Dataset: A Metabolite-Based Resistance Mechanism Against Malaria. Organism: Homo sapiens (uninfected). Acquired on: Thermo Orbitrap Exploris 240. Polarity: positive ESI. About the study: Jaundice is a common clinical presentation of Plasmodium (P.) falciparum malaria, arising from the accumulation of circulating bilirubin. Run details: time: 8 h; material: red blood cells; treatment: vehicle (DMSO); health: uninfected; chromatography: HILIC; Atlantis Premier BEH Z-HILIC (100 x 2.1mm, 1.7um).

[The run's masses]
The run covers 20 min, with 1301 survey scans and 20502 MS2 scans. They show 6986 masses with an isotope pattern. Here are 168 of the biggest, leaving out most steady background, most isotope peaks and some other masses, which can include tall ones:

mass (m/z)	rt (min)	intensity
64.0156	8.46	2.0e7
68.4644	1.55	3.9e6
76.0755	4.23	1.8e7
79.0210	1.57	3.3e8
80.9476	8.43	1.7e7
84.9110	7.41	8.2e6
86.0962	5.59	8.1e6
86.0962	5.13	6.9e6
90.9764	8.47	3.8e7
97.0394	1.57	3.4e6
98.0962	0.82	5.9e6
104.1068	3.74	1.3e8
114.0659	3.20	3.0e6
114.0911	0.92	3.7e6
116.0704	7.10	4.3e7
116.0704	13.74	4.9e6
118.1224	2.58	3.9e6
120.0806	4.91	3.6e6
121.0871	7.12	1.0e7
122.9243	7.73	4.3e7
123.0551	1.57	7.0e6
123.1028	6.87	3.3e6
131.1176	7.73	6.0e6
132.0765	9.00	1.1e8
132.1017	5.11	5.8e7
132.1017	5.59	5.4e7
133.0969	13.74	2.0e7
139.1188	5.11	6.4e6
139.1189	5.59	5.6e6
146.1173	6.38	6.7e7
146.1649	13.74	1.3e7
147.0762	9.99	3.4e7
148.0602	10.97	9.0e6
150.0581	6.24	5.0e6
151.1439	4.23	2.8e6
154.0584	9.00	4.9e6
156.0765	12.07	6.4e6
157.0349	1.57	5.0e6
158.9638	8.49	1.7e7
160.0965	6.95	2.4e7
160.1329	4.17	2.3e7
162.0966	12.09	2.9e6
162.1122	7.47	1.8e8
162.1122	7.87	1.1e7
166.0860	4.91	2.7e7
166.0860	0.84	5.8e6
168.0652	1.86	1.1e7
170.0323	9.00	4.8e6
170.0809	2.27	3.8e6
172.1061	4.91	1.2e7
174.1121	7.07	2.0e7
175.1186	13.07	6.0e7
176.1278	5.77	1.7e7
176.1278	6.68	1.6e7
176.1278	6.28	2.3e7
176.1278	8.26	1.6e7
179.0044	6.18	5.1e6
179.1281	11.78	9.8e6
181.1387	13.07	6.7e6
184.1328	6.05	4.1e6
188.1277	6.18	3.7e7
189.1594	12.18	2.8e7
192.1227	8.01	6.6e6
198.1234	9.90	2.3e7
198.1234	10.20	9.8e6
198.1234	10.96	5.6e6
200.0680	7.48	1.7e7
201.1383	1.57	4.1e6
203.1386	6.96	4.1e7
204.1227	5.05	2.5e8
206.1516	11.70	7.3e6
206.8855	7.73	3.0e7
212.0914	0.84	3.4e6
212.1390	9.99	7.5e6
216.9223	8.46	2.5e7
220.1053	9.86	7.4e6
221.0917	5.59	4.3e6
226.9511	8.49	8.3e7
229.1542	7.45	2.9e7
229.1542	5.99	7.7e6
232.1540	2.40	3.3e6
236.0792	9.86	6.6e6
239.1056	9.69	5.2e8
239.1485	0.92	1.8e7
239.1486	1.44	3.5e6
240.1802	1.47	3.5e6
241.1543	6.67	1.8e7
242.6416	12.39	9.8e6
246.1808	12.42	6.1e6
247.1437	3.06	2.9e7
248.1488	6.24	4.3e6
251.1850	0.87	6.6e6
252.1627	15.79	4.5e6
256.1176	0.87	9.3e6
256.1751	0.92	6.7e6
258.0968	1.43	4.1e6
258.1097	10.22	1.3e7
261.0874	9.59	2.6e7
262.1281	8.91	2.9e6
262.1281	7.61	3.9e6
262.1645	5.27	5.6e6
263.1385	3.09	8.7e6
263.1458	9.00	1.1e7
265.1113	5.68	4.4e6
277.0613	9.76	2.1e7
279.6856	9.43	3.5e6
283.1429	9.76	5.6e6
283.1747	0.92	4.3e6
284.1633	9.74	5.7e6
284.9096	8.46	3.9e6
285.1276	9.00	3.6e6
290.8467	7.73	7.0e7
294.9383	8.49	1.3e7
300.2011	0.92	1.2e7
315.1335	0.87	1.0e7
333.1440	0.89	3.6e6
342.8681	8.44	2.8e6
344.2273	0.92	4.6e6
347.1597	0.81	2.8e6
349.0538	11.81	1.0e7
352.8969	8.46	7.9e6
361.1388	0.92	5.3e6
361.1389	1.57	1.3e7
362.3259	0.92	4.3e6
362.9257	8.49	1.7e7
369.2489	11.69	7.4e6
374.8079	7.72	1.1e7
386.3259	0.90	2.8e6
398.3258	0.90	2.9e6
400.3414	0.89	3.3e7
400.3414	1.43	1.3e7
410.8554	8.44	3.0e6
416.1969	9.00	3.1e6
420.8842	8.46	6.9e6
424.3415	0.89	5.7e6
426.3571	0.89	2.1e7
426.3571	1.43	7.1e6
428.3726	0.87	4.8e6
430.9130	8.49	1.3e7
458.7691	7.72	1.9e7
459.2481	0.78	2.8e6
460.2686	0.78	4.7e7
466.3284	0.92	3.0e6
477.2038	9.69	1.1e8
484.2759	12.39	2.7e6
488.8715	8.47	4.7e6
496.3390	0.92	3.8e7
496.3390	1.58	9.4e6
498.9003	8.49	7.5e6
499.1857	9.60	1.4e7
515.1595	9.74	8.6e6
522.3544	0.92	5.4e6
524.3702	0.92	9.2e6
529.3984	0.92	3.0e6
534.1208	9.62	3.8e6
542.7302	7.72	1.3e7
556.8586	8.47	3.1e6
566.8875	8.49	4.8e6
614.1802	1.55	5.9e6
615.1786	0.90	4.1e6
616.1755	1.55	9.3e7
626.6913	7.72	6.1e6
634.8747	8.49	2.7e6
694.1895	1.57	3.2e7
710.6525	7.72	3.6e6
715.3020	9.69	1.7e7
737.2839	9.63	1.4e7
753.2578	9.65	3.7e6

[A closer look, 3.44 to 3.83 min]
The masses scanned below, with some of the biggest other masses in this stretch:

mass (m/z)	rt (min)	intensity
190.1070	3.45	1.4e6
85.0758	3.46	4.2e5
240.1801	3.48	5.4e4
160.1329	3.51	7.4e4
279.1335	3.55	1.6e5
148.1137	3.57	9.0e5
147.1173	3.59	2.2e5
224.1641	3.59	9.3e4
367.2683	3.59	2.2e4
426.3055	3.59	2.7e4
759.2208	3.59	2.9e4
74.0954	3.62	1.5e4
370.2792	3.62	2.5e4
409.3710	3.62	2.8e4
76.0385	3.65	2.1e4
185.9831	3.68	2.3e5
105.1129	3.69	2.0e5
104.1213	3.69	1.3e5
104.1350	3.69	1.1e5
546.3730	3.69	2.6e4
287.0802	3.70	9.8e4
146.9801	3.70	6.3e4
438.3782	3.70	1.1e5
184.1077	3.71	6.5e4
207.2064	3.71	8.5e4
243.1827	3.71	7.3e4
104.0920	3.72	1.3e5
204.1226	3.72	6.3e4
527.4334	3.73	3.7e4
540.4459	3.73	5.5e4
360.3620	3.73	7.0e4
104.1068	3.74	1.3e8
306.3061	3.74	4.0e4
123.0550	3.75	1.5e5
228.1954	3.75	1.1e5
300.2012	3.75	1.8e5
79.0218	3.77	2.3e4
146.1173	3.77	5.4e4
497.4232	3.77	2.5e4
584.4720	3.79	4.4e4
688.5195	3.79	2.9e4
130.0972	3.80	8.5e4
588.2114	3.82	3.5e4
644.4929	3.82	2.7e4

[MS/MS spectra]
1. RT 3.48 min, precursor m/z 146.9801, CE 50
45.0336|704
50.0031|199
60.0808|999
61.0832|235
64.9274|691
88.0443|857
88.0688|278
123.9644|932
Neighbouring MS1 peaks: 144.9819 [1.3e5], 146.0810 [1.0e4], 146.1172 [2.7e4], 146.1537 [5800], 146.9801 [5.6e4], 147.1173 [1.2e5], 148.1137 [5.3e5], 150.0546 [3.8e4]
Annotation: Reads as inorganic or metal-containing ion. A better scan would help confirm this. The spectrum may be mixed.

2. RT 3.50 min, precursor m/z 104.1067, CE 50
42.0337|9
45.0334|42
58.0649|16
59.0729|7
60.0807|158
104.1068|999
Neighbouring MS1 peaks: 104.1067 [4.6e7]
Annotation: [M]+ of C5H14NO: Choline, C[N+](C)(C)CCO. Likely class: Organonitrogen compounds.
Ranked candidates for C5H14NO [M]+:
- Choline, C[N+](C)(C)CCO: 0.95
- none of these: 0.05
Assigned peaks:
- 104.1068 = C5H14NO+ precursor
- 60.0807 = C3H10N+ protonated trimethylamine
- 58.0649 = C3H8N+ dimethyliminium
- 45.0334 = C2H5O+ (C3H9N lost)
- 42.0337 = C2H4N+

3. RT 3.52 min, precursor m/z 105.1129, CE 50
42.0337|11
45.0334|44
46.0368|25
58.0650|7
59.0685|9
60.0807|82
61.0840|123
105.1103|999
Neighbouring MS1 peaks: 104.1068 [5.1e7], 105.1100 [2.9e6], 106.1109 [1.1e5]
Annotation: No confident formula. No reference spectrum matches.

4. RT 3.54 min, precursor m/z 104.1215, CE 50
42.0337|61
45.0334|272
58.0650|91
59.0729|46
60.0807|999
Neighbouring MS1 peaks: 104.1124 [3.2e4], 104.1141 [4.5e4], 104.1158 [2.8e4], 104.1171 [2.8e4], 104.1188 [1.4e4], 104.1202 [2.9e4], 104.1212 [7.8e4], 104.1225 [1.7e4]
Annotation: No confident formula. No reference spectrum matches. The spectrum may be mixed.

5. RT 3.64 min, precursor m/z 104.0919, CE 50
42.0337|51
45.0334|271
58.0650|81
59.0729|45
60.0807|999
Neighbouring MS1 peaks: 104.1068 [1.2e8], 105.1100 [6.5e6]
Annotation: No confident formula. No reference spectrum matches. The spectrum may be mixed.

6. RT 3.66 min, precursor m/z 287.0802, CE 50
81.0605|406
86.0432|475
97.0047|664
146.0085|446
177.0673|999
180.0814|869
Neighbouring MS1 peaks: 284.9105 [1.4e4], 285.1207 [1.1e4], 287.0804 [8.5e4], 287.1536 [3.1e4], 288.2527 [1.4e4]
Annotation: Tentative composition C9H21O6P2+. A better scan would help confirm this.

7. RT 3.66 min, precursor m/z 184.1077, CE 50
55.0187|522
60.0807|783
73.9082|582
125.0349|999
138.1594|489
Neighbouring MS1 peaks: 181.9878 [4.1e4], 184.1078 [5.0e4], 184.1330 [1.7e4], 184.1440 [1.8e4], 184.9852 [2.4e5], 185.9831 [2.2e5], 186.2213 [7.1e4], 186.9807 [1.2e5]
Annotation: C8H14N3O2+; most likely C8H13N3O2 as [M+H]+. No structure assigned.
Ranked candidates for C8H13N3O2 [M+H]+:
- 5-[(propan-2-ylamino)methyl]-1H-pyrimidine-2,4-dione, CC(C)NCc1c[nH]c(=O)[nH]c1=O: 0.13
- none of these: 0.87
Assigned peaks:
- 125.0349 = C5H5N2O2+ (C3H9N lost)
- 60.0807 = C3H10N+
- 55.0187 = C3H3O+

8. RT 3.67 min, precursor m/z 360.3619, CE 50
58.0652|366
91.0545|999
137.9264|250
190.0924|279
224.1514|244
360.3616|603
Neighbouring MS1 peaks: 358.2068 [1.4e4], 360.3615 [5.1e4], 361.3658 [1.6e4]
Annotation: Tentatively Cetalkonium, CCCCCCCCCCCCCCCC[N+](C)(C)Cc1ccccc1 or a related isomer (C25H46N, [M]+).
Assigned peaks:
- 360.3616 = C25H46N+ precursor
- 91.0545 = C7H7+
- 58.0652 = C3H8N+

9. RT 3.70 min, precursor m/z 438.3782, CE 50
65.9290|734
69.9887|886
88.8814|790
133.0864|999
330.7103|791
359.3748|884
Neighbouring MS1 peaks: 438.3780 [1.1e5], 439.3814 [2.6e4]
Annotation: Tentative composition C23H52NO6+. A better scan would help confirm this. Much of the strong signal is not assigned to this ion.

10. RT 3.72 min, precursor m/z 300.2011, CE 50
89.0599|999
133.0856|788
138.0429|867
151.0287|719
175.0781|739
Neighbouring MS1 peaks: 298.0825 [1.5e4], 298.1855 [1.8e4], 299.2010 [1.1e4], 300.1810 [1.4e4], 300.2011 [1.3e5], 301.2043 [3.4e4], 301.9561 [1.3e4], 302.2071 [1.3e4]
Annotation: Tentatively Hexaethylene glycol, OCCOCCOCCOCCOCCOCCO or a related isomer (C12H26O7, [M+NH4]+). Much of the strong signal is not assigned to this ion.

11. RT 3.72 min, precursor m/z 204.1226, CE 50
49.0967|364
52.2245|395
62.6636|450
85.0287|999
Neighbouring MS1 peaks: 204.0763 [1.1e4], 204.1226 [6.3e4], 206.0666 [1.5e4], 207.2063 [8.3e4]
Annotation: Composition C9H18NO4+; not identified further. A better scan would help confirm this. Much of the strong signal is not assigned to this ion.

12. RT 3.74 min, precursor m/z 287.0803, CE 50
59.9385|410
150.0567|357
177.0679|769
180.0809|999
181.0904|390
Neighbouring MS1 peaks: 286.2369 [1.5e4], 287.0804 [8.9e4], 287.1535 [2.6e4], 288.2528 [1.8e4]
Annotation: Tentative composition C9H21O6P2+. A better scan would help confirm this.

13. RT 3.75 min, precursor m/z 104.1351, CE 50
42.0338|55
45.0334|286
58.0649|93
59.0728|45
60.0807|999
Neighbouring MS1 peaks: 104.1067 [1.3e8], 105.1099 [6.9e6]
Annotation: No confident formula. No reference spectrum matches. The spectrum may be mixed.

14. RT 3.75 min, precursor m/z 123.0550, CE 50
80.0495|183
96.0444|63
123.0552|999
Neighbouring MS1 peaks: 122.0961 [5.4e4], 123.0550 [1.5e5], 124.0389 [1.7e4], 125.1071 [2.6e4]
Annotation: Tentatively Nicotinamide, NC(=O)c1cccnc1 or a related isomer (C6H6N2O, [M+H]+). Likely class: Pyridines and derivatives.
Ranked candidates for C6H6N2O [M+H]+:
- Nicotinamide, NC(=O)c1cccnc1: 0.47
- Isonicotinamide, NC(=O)c1ccncc1: 0.08
- none of these: 0.45
Assigned peaks:
- 123.0552 = C6H7N2O+ precursor
- 96.0444 = C5H6NO+ (HCN lost)
- 80.0495 = C5H6N+ (HNCO lost)

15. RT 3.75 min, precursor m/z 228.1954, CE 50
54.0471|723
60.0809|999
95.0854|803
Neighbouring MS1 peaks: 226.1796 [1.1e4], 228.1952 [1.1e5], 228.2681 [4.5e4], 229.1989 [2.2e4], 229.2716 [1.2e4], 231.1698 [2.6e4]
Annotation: C13H26NO2+; most likely C13H25NO2 as [M+H]+. No structure assigned.
Assigned peaks:
- 95.0854 = C7H11+
- 60.0809 = C3H10N+

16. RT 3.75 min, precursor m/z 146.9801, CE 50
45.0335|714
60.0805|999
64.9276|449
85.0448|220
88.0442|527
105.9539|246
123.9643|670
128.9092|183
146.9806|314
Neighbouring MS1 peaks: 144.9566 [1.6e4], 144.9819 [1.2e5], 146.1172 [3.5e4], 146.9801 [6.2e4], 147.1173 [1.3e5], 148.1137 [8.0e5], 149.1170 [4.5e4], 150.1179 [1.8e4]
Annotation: Reads as inorganic or metal-containing ion. A better scan would help confirm this. The spectrum may be mixed.

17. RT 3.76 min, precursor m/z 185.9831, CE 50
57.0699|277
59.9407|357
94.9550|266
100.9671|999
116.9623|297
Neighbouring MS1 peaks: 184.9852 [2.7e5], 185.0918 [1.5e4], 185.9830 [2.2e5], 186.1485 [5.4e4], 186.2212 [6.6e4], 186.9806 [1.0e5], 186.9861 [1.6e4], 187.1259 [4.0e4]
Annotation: Reads as inorganic or metal-containing ion.

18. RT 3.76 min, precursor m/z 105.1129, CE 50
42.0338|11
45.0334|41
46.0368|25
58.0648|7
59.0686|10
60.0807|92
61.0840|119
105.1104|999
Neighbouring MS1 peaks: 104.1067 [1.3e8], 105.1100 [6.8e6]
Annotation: No confident formula. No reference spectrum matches.

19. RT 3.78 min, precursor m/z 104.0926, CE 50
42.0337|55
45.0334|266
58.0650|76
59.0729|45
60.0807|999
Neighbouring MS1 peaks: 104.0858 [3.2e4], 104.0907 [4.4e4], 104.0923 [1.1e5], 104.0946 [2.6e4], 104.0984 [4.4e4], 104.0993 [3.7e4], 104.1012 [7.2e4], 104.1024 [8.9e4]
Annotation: No confident formula. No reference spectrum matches. The spectrum may be mixed.

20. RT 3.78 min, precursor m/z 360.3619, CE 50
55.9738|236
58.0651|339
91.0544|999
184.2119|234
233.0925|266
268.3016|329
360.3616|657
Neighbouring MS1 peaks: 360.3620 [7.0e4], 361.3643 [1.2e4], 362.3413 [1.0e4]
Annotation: Likely Cetalkonium, CCCCCCCCCCCCCCCC[N+](C)(C)Cc1ccccc1 or a close isomer (C25H46N, [M]+). Likely class: Benzene and substituted derivatives. A better scan would help confirm this.
Assigned peaks:
- 360.3616 = C25H46N+ precursor
- 91.0544 = C7H7+
- 58.0651 = C3H8N+

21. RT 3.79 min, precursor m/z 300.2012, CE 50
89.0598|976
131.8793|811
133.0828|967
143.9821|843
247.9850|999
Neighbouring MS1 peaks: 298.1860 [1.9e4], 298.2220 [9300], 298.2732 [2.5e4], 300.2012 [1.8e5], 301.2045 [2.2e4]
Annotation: Tentative composition C12H30NO7+. A better scan would help confirm this. Much of the strong signal is not assigned to this ion.

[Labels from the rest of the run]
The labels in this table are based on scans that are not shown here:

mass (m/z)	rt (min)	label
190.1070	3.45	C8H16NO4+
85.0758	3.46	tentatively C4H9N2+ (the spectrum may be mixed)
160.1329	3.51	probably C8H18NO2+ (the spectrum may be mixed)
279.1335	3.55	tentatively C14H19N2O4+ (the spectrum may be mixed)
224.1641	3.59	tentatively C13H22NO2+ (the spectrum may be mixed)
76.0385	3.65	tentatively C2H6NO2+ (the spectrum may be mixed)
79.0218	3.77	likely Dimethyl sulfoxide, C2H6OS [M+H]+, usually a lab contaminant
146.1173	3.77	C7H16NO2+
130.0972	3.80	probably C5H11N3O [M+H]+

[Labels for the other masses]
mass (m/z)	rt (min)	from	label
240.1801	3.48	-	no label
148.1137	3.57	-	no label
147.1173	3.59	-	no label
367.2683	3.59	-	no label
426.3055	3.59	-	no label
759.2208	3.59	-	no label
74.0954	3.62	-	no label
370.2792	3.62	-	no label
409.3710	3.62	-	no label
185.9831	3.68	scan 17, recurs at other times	probably an inorganic or metal-containing ion (perhaps background, or a peak's tail)
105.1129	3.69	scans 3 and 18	no label
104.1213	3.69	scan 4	no label
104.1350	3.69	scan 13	no label
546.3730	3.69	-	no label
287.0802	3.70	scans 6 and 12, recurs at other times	tentatively C9H21O6P2+ (perhaps background, or a peak's tail)
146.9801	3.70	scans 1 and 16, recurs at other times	probably an inorganic or metal-containing ion (perhaps background, or a peak's tail)
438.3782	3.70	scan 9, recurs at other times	tentatively C23H52NO6+ (the spectrum may be mixed) (perhaps background, or a peak's tail)
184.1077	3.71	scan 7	probably C8H13N3O2 [M+H]+
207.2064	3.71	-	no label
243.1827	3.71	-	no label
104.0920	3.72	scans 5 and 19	no label
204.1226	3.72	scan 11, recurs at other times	probably C9H18NO4+ (the spectrum may be mixed) (perhaps background, or a peak's tail)
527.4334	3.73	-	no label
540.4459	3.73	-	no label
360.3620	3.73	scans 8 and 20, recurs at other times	likely Cetalkonium or an isomer, C25H46N [M]+, usually a lab contaminant (perhaps background, or a peak's tail)
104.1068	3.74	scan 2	Choline, C5H14NO [M]+
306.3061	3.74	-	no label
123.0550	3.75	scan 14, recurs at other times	tentatively Nicotinamide or an isomer, C6H6N2O [M+H]+ (perhaps background, or a peak's tail)
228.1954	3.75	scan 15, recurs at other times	probably C13H25NO2 [M+H]+ (perhaps background, or a peak's tail)
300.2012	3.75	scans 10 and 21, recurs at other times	tentatively Hexaethylene glycol or an isomer, C12H26O7 [M+NH4]+ (the spectrum may be mixed), usually a lab contaminant (perhaps background, or a peak's tail)
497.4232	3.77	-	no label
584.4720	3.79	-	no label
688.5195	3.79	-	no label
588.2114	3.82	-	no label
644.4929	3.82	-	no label